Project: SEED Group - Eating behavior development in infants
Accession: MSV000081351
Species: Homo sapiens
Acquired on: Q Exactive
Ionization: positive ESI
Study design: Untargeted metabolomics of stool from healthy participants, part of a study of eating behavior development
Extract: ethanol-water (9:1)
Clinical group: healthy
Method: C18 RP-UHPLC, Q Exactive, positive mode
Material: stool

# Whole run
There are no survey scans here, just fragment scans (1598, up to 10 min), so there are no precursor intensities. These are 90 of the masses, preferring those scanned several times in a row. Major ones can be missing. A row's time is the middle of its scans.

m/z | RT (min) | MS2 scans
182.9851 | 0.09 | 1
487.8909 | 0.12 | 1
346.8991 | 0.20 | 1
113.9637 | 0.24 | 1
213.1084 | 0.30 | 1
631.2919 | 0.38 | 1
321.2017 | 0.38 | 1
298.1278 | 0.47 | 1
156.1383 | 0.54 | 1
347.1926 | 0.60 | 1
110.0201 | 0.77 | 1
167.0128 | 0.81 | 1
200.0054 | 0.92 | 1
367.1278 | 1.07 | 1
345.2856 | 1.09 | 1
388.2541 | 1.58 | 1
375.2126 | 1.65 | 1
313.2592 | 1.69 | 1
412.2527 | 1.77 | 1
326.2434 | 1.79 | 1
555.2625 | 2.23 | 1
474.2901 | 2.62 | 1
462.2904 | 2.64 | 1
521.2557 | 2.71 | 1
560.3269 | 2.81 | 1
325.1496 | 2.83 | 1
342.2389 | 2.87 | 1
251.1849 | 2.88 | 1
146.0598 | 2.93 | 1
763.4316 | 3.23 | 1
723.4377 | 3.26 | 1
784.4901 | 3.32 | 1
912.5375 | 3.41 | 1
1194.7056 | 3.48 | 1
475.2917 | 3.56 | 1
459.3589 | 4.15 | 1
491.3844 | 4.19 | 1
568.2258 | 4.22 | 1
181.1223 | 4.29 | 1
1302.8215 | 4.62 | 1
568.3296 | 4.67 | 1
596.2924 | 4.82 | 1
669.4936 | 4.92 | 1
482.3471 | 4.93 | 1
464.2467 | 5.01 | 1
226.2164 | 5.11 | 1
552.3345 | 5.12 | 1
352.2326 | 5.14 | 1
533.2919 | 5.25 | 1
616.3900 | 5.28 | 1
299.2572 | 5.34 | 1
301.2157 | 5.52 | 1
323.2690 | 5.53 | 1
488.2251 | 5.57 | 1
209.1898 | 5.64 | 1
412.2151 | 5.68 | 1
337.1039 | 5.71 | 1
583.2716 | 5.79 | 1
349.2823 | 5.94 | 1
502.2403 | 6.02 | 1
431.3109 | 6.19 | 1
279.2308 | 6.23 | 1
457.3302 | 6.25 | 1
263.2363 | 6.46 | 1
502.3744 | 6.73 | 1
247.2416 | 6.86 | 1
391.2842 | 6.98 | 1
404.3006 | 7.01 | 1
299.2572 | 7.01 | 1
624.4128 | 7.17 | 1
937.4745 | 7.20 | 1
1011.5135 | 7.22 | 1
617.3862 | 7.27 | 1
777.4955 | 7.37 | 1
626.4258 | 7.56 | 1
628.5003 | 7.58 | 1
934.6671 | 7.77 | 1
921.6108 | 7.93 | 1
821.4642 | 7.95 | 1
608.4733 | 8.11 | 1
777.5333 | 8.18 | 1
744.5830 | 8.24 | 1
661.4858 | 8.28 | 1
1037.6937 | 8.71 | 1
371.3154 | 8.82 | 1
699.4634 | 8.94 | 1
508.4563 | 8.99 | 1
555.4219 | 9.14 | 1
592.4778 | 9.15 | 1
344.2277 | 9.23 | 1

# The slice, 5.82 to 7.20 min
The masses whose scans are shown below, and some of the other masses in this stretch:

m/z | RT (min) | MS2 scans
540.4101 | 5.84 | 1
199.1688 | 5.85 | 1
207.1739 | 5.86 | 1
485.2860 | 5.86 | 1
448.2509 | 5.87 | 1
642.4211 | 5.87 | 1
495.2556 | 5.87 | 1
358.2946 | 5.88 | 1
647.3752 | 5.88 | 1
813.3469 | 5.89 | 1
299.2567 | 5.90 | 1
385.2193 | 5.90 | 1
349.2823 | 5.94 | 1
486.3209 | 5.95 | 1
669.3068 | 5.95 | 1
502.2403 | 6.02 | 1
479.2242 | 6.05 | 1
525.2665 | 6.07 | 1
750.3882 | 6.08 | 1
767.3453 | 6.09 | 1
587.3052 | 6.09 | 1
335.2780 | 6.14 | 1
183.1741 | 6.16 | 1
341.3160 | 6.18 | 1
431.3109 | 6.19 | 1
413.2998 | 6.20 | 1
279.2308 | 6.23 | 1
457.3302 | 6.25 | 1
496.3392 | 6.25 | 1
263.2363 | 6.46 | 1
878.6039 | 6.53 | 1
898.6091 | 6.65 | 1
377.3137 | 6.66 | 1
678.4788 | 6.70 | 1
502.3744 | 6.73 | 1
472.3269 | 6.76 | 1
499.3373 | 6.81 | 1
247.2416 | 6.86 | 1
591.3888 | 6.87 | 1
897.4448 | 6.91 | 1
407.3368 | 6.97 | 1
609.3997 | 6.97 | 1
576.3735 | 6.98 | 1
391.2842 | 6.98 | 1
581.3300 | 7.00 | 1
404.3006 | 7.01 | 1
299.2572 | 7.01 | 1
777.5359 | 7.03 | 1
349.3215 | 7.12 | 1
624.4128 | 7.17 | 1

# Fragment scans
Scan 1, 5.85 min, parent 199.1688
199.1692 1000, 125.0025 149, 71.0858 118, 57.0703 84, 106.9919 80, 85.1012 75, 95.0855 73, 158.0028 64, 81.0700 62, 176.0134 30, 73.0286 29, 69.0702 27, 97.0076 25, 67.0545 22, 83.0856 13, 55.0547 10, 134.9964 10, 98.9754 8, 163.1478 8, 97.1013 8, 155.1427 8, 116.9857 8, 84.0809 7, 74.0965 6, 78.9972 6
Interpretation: Best ion formula, uncertain: C12H23O2+. May be an in-source fragment. (p = 0.83).
Assigned peaks: 55.0547 C4H7+; 57.0703 C4H9+; 67.0545 C5H7+; 69.0702 C5H9+; 71.0858 C5H11+; 73.0286 C3H5O2+; 81.0700 C6H9+; 83.0856 C6H11+; 85.1012 C6H13+; 95.0855 C7H11+; 97.1013 C7H13+; 155.1427 C10H19O+; 163.1478 C12H19+; 199.1692 precursor

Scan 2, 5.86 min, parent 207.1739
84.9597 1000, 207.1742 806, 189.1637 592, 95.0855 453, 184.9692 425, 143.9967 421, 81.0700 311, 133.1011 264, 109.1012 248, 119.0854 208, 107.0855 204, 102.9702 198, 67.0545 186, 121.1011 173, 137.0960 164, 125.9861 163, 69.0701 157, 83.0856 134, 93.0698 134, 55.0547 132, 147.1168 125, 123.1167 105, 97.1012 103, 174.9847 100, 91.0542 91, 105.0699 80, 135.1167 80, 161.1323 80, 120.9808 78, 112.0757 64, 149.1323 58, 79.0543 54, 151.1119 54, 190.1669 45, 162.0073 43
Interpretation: Composition C14H23O+; not identified further. (p = 0.92).
Assigned peaks: 55.0547 C4H7+; 67.0545 C5H7+; 69.0701 C5H9+; 79.0543 C6H7+; 81.0700 C6H9+; 83.0856 C6H11+; 91.0542 C7H7+; 93.0698 C7H9+; 95.0855 C7H11+; 97.1012 C7H13+; 105.0699 C8H9+; 107.0855 C8H11+; 109.1012 C8H13+; 119.0854 C9H11+; 121.1011 C9H13+; 123.1167 C9H15+; 135.1167 C10H15+; 137.0960 C9H13O+; 147.1168 C11H15+; 149.1323 C11H17+; 151.1119 C10H15O+; 161.1323 C12H17+; 189.1637 C14H21+; 207.1742 precursor

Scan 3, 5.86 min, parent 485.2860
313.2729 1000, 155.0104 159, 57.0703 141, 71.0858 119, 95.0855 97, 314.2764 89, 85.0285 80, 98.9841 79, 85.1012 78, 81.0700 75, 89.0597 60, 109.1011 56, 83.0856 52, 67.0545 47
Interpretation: A weak lead: LPG 16:0, C22H45O9P, [M+H]+. (p = 0.66).
Assigned peaks: 57.0703 C4H9+; 67.0545 C5H7+; 71.0858 C5H11+; 81.0700 C6H9+; 83.0856 C6H11+; 85.0285 C4H5O2+; 85.1012 C6H13+; 89.0597 C4H9O2+; 95.0855 C7H11+; 98.9841 H4O4P+; 109.1011 C8H13+; 155.0104 C3H8O5P+; 313.2729 C19H37O3+

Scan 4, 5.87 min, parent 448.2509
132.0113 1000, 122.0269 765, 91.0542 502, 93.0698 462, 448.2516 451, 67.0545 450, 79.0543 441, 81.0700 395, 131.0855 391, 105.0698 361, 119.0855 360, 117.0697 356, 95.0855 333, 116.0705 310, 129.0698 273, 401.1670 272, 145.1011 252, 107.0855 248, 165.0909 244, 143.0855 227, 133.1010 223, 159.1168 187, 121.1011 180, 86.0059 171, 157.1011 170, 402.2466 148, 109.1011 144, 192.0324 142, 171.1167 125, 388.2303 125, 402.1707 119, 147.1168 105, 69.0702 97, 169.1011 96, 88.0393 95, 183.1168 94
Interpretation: Precursor loses CH2O2 to 402.2466, C2H4O2 to 388.2303. Candidate ion formulas, none certain: C25H38NO4S+, score 0.87. If right, neutral C25H37NO4S, [M+H]+. If C25H38NO4S+: assigned ions: 402.2466 C24H36NO2S+, 388.2303 C23H34NO2S+, 192.0324 C6H10NO4S+, 183.1168 C14H15+, 171.1167 C13H15+, 169.1011 C13H13+, 165.0909 C10H13O2+, 159.1168 C12H15+, 157.1011 C12H13+, 147.1168 C11H15+, 145.1011 C11H13+, 143.0855 C11H11+, 132.0113 C4H6NO2S+, 131.0855 C10H11+, 129.0698 C10H9+, 122.0269 C3H8NO2S+, 121.1011 C9H13+, 119.0855 C9H11+, 117.0697 C9H9+, 116.0705 C5H10NO2+, 109.1011 C8H13+, 107.0855 C8H11+, 105.0698 C8H9+, 95.0855 C7H11+, 93.0698 C7H9+, 91.0542 C7H7+, 88.0393 C3H6NO2+, 86.0059 C3H4NS+, 81.0700 C6H9+, 79.0543 C6H7+, 69.0702 C5H9+, 67.0545 C5H7+. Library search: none.

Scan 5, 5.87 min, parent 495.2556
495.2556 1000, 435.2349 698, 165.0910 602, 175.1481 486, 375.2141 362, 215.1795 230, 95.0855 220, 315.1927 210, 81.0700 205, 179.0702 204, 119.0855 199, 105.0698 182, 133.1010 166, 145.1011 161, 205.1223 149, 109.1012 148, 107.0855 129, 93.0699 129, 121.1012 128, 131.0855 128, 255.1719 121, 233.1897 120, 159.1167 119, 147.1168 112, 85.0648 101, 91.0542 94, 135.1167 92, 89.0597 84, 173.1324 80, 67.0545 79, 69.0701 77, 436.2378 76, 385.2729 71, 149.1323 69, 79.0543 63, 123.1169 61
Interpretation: Likely formula C24H40O9 ([M+Na]+, ion C24H40NaO9+). (p = 0.76).
Assigned peaks: 67.0545 C5H7+; 69.0701 C5H9+; 79.0543 C6H7+; 81.0700 C6H9+; 85.0648 C5H9O+; 89.0597 C4H9O2+; 91.0542 C7H7+; 93.0699 C7H9+; 95.0855 C7H11+; 105.0698 C8H9+; 107.0855 C8H11+; 109.1012 C8H13+; 119.0855 C9H11+; 121.1012 C9H13+; 123.1169 C9H15+; 131.0855 C10H11+; 135.1167 C10H15+; 145.1011 C11H13+; 147.1168 C11H15+; 149.1323 C11H17+; 159.1167 C12H15+; 165.0910 C10H13O2+; 173.1324 C13H17+; 175.1481 C13H19+; 179.0702 C10H11O3+; 205.1223 C13H17O2+; 215.1795 C16H23+; 233.1897 C16H25O+; 255.1719 C16H24NaO+; 315.1927 C18H28NaO3+; 375.2141 C20H32NaO5+; 435.2349 C22H36NaO7+; 495.2556 precursor

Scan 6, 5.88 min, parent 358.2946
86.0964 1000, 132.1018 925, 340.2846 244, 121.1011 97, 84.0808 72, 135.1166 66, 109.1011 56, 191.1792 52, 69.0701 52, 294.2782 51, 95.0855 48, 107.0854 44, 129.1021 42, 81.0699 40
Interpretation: Composition C20H40NO4+; not identified further. (p = 1.00).
Assigned peaks: 69.0701 C5H9+; 81.0699 C6H9+; 84.0808 C5H10N+; 86.0964 C5H12N+; 95.0855 C7H11+; 107.0854 C8H11+; 109.1011 C8H13+; 121.1011 C9H13+; 132.1018 C6H14NO2+; 135.1166 C10H15+; 191.1792 C14H23+; 294.2782 C19H36NO+; 340.2846 C20H38NO3+

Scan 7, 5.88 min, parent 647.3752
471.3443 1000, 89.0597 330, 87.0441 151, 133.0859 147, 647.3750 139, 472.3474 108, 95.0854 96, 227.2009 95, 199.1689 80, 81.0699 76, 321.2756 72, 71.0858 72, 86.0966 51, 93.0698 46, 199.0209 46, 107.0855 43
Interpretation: Likely formula C34H56O10 ([M+Na]+, ion C34H56NaO10+). (p = 0.91).
Assigned peaks: 71.0858 C5H11+; 81.0699 C6H9+; 87.0441 C4H7O2+; 93.0698 C7H9+; 95.0854 C7H11+; 107.0855 C8H11+; 199.0209 C6H8NaO6+; 199.1689 C12H23O2+; 227.2009 C14H27O2+; 321.2756 C19H38NaO2+; 471.3443 C28H48NaO4+; 647.3750 precursor

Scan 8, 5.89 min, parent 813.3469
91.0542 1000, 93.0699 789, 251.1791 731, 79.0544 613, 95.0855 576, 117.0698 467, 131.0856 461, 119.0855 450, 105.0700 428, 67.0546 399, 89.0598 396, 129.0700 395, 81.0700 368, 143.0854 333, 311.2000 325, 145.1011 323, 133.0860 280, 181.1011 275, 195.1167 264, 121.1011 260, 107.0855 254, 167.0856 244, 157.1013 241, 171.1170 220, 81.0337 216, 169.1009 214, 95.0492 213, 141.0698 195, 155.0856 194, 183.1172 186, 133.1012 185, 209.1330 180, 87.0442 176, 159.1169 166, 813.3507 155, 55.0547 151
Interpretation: Low-mass fragments fit 171.1170 C13H15+, 169.1009 C13H13+, 159.1169 C12H15+, 157.1013 C12H13+, 155.0856 C12H11+, 145.1011 C11H13+, 143.0854 C11H11+, 141.0698 C11H9+, 131.0856 C10H11+, 129.0700 C10H9+, 121.1011 C9H13+, 119.0855 C9H11+, 117.0698 C9H9+, 107.0855 C8H11+, 105.0700 C8H9+, 95.0855 C7H11+, 95.0492 C6H7O+, 93.0699 C7H9+, 91.0542 C7H7+, 89.0598 C4H9O2+, 87.0442 C4H7O2+, 81.0700 C6H9+, 81.0337 C5H5O+, 79.0544 C6H7+, 67.0546 C5H7+, 55.0547 C4H7+. Often a marker: 91.0542 (benzyl or tropylium), 89.0598 (polyethylene glycol unit); isomers are possible. No formula scored well. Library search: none.

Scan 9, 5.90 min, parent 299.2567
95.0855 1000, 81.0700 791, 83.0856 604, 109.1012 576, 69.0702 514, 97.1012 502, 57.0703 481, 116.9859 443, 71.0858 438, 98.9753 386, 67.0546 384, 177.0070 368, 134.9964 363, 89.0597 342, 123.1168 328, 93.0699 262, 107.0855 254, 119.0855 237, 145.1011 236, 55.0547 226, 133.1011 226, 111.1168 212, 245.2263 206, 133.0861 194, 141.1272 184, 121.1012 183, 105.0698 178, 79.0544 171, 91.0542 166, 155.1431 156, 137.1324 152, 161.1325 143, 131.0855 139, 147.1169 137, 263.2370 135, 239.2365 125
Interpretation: Likely formula C18H34O3 ([M+H]+, ion C18H35O3+). (p = 0.81). Class: Fatty Acyls.
Assigned peaks: 55.0547 C4H7+; 57.0703 C4H9+; 67.0546 C5H7+; 69.0702 C5H9+; 71.0858 C5H11+; 79.0544 C6H7+; 81.0700 C6H9+; 83.0856 C6H11+; 91.0542 C7H7+; 93.0699 C7H9+; 95.0855 C7H11+; 97.1012 C7H13+; 105.0698 C8H9+; 107.0855 C8H11+; 109.1012 C8H13+; 111.1168 C8H15+; 119.0855 C9H11+; 121.1012 C9H13+; 123.1168 C9H15+; 131.0855 C10H11+; 137.1324 C10H17+; 141.1272 C9H17O+; 145.1011 C11H13+; 147.1169 C11H15+; 155.1431 C10H19O+; 161.1325 C12H17+; 239.2365 C16H31O+; 245.2263 C18H29+; 263.2370 C18H31O+

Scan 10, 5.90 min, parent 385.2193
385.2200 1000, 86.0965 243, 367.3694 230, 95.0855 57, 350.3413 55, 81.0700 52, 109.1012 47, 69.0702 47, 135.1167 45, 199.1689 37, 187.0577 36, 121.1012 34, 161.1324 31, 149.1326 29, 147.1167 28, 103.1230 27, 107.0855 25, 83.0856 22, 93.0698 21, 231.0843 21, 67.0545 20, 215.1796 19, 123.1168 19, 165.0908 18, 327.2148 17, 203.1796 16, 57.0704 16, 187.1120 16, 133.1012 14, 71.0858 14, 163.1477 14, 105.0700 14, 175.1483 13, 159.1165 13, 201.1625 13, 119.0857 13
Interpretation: Low-mass fragments fit 163.1477 C12H19+, 161.1324 C12H17+, 159.1165 C12H15+, 149.1326 C11H17+, 147.1167 C11H15+, 135.1167 C10H15+, 123.1168 C9H15+, 121.1012 C9H13+, 119.0857 C9H11+, 109.1012 C8H13+, 107.0855 C8H11+, 105.0700 C8H9+, 103.1230 C5H15N2+, 95.0855 C7H11+, 93.0698 C7H9+, 86.0965 C5H12N+, 83.0856 C6H11+, 81.0700 C6H9+, 71.0858 C5H11+, 69.0702 C5H9+, 67.0545 C5H7+, 57.0704 C4H9+. Often a marker: 86.0965 (leucine or isoleucine immonium); isomers are possible. No formula scored well. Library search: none.

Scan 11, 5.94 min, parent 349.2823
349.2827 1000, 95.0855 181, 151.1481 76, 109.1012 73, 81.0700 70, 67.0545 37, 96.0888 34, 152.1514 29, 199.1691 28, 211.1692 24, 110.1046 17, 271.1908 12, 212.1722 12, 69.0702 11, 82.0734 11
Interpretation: Likely formula C19H38N2O2 ([M+Na]+, ion C19H38N2NaO2+). (p = 0.92). Class: Carboximidic acids and derivatives. Another ion of the same compound would help confirm this.
Assigned peaks: 67.0545 C5H7+; 69.0702 C5H9+; 81.0700 C6H9+; 95.0855 C7H11+; 109.1012 C8H13+; 151.1481 C11H19+; 199.1691 C12H23O2+; 211.1692 C13H23O2+; 349.2827 precursor

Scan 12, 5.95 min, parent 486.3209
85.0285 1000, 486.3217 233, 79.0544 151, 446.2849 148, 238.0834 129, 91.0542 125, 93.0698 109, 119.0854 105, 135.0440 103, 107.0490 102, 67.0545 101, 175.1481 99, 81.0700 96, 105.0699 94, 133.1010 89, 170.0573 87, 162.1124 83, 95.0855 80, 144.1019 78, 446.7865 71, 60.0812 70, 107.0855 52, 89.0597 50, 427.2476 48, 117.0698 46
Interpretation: Composition C29H44NO5+; not identified further. (p = 0.99). Class: Fatty Acyls.
Assigned peaks: 60.0812 C3H10N+; 67.0545 C5H7+; 79.0544 C6H7+; 81.0700 C6H9+; 85.0285 C4H5O2+; 91.0542 C7H7+; 93.0698 C7H9+; 95.0855 C7H11+; 105.0699 C8H9+; 107.0490 C7H7O+; 107.0855 C8H11+; 117.0698 C9H9+; 119.0854 C9H11+; 135.0440 C8H7O2+; 144.1019 C7H14NO2+; 162.1124 C7H16NO3+; 175.1481 C13H19+; 238.0834 C12H14O5+•; 427.2476 C26H35O5+; 486.3217 precursor

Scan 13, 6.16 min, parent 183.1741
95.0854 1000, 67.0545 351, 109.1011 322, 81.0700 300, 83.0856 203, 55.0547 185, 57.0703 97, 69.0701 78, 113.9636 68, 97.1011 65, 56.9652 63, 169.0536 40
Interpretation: Composition C12H23O+; not identified further. (p = 1.00).
Structure candidates for C12H22O [M+H]+, most likely first: dodec-6-en-2-one, CCCCCC=CCCCC(C)=O (0.05); not listed (0.95)
Assigned peaks: 55.0547 C4H7+; 57.0703 C4H9+; 67.0545 C5H7+; 69.0701 C5H9+; 81.0700 C6H9+; 83.0856 C6H11+; 95.0854 C7H11+; 97.1011 C7H13+; 109.1011 C8H13+

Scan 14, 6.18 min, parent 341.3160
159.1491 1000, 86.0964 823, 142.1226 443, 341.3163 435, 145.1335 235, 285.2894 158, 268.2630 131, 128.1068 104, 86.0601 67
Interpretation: Likely formula C20H40N2O2 ([M+H]+, ion C20H41N2O2+). (p = 0.96). Class: Carboximidic acids and derivatives.
Structure candidates for C20H40N2O2 [M+H]+, most likely first: CCCCCCCCCCCC(=O)NCCCCCNC(=O)CC (in silico) (0.13); not listed (0.87)
Assigned peaks: 86.0601 C4H8NO+; 86.0964 C5H12N+; 128.1068 C7H14NO+; 142.1226 C8H16NO+; 145.1335 C7H17N2O+; 159.1491 C8H19N2O+; 268.2630 C17H34NO+; 285.2894 C17H37N2O+; 341.3163 precursor

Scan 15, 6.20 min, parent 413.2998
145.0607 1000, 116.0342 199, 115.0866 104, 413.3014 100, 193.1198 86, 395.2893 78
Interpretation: Precursor ion composition C22H41N2O5+; no structure assigned.
Assigned peaks: 115.0866 C5H11N2O+; 116.0342 C4H6NO3+; 145.0607 C5H9N2O3+; 395.2893 C22H39N2O4+; 413.3014 precursor

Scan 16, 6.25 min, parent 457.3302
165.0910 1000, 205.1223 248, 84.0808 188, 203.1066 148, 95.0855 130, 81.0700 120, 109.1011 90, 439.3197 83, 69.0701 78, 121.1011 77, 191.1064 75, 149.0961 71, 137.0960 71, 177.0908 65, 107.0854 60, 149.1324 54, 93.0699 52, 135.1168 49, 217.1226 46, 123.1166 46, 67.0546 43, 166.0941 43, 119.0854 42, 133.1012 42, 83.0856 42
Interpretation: Precursor ion composition C29H45O4+; no structure assigned.
Assigned peaks: 67.0546 C5H7+; 69.0701 C5H9+; 81.0700 C6H9+; 83.0856 C6H11+; 93.0699 C7H9+; 95.0855 C7H11+; 107.0854 C8H11+; 109.1011 C8H13+; 119.0854 C9H11+; 121.1011 C9H13+; 123.1166 C9H15+; 135.1168 C10H15+; 137.0960 C9H13O+; 149.0961 C10H13O+; 149.1324 C11H17+; 165.0910 C10H13O2+; 177.0908 C11H13O2+; 191.1064 C12H15O2+; 203.1066 C13H15O2+; 205.1223 C13H17O2+; 217.1226 C14H17O2+; 439.3197 C29H43O3+

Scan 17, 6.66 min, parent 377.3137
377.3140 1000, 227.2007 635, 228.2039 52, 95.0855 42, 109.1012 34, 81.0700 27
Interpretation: Best ion formula, uncertain: C21H42N2NaO2+. Another ion of the same compound would help confirm this. (p = 0.84).
Assigned peaks: 81.0700 C6H9+; 95.0855 C7H11+; 109.1012 C8H13+; 227.2007 C14H27O2+; 377.3140 precursor

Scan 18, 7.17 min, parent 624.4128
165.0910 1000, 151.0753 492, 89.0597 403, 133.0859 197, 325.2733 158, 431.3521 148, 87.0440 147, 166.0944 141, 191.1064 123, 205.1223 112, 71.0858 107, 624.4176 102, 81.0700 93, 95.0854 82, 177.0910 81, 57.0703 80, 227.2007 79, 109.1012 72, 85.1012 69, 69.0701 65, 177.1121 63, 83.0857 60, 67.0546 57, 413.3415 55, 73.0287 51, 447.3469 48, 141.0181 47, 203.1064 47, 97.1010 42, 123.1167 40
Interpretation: Low-mass fragments fit 109.1012 C8H13+, 95.0854 C7H11+, 89.0597 C4H9O2+, 87.0440 C4H7O2+, 85.1012 C6H13+, 83.0857 C6H11+, 81.0700 C6H9+, 73.0287 C3H5O2+, 71.0858 C5H11+, 69.0701 C5H9+, 67.0546 C5H7+, 57.0703 C4H9+. Often a marker: 89.0597 (polyethylene glycol unit); isomers are possible. Candidate ion formulas, none certain: C34H58NO9+, score 0.10. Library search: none.

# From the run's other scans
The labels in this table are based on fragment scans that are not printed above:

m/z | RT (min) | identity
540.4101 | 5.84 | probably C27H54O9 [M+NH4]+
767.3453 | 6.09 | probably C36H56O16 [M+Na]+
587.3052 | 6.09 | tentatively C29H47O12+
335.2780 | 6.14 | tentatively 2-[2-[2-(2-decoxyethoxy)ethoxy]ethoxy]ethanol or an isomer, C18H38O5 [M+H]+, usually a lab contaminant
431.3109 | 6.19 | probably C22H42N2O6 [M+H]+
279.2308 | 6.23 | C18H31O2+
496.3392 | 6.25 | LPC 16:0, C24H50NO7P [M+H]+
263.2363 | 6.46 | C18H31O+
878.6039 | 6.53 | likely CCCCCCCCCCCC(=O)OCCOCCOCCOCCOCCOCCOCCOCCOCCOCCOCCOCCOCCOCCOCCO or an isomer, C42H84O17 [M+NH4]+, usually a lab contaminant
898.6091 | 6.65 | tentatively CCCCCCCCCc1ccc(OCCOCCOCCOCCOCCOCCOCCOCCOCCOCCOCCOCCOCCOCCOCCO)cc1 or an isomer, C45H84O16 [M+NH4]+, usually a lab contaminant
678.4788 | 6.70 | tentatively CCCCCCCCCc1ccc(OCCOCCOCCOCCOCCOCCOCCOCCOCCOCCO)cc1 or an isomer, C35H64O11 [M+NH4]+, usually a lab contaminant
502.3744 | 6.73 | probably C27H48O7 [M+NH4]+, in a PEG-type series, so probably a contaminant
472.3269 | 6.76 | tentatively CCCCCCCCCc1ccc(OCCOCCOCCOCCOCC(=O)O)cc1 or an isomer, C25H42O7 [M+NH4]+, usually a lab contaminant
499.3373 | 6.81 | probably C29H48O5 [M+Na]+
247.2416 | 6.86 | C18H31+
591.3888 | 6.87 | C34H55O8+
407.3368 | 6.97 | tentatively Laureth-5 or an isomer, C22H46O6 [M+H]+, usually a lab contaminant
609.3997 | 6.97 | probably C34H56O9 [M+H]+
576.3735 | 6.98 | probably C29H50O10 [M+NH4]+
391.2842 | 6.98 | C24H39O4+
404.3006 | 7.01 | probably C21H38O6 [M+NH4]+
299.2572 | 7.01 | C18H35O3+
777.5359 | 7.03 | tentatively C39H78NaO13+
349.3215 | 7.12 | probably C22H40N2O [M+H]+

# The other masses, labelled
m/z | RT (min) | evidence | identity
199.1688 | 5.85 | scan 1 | tentatively C12H23O2+
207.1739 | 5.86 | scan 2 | C14H23O+
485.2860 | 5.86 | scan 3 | tentatively LPG 16:0, C22H45O9P [M+H]+
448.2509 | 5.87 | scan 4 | unknown
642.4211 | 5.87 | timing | probably [M+NH4]+ of the molecule that gives 647.3752 (C34H56O10)
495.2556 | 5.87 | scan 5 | probably C24H40O9 [M+Na]+
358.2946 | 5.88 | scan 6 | C20H40NO4+
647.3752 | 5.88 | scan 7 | probably C34H56O10 [M+Na]+
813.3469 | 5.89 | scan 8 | unknown
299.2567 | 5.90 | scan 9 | probably C18H34O3 [M+H]+
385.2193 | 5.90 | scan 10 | unknown
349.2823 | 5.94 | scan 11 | probably C19H38N2O2 [M+Na]+
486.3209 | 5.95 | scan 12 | C29H44NO5+
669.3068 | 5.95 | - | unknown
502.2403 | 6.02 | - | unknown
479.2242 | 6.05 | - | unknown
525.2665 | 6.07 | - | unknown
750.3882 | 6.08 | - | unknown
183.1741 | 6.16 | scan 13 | C12H23O+
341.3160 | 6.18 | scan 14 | probably C20H40N2O2 [M+H]+
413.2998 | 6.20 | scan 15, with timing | probably [M+H-H2O]+ of the molecule that gives 431.3109 (C22H42N2O6)
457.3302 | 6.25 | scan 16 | C29H45O4+
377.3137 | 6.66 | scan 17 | tentatively C21H42N2NaO2+
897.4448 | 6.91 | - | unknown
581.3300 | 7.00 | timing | probably [M+Na]+ of the molecule that gives 576.3735 (C29H50O10)
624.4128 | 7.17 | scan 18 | unknown

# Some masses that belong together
- At 5.88 min, 2 masses probably come from one molecule, C34H56O10: 647.3752 [M+Na]+ and 642.4211 [M+NH4]+.
- At 6.19 min, 2 masses probably come from one molecule, C22H42N2O6: 431.3109 [M+H]+ and 413.2998 [M+H-H2O]+.
- At 6.98 min, 2 masses probably come from one molecule, C29H50O10: 576.3735 [M+NH4]+ and 581.3300 [M+Na]+.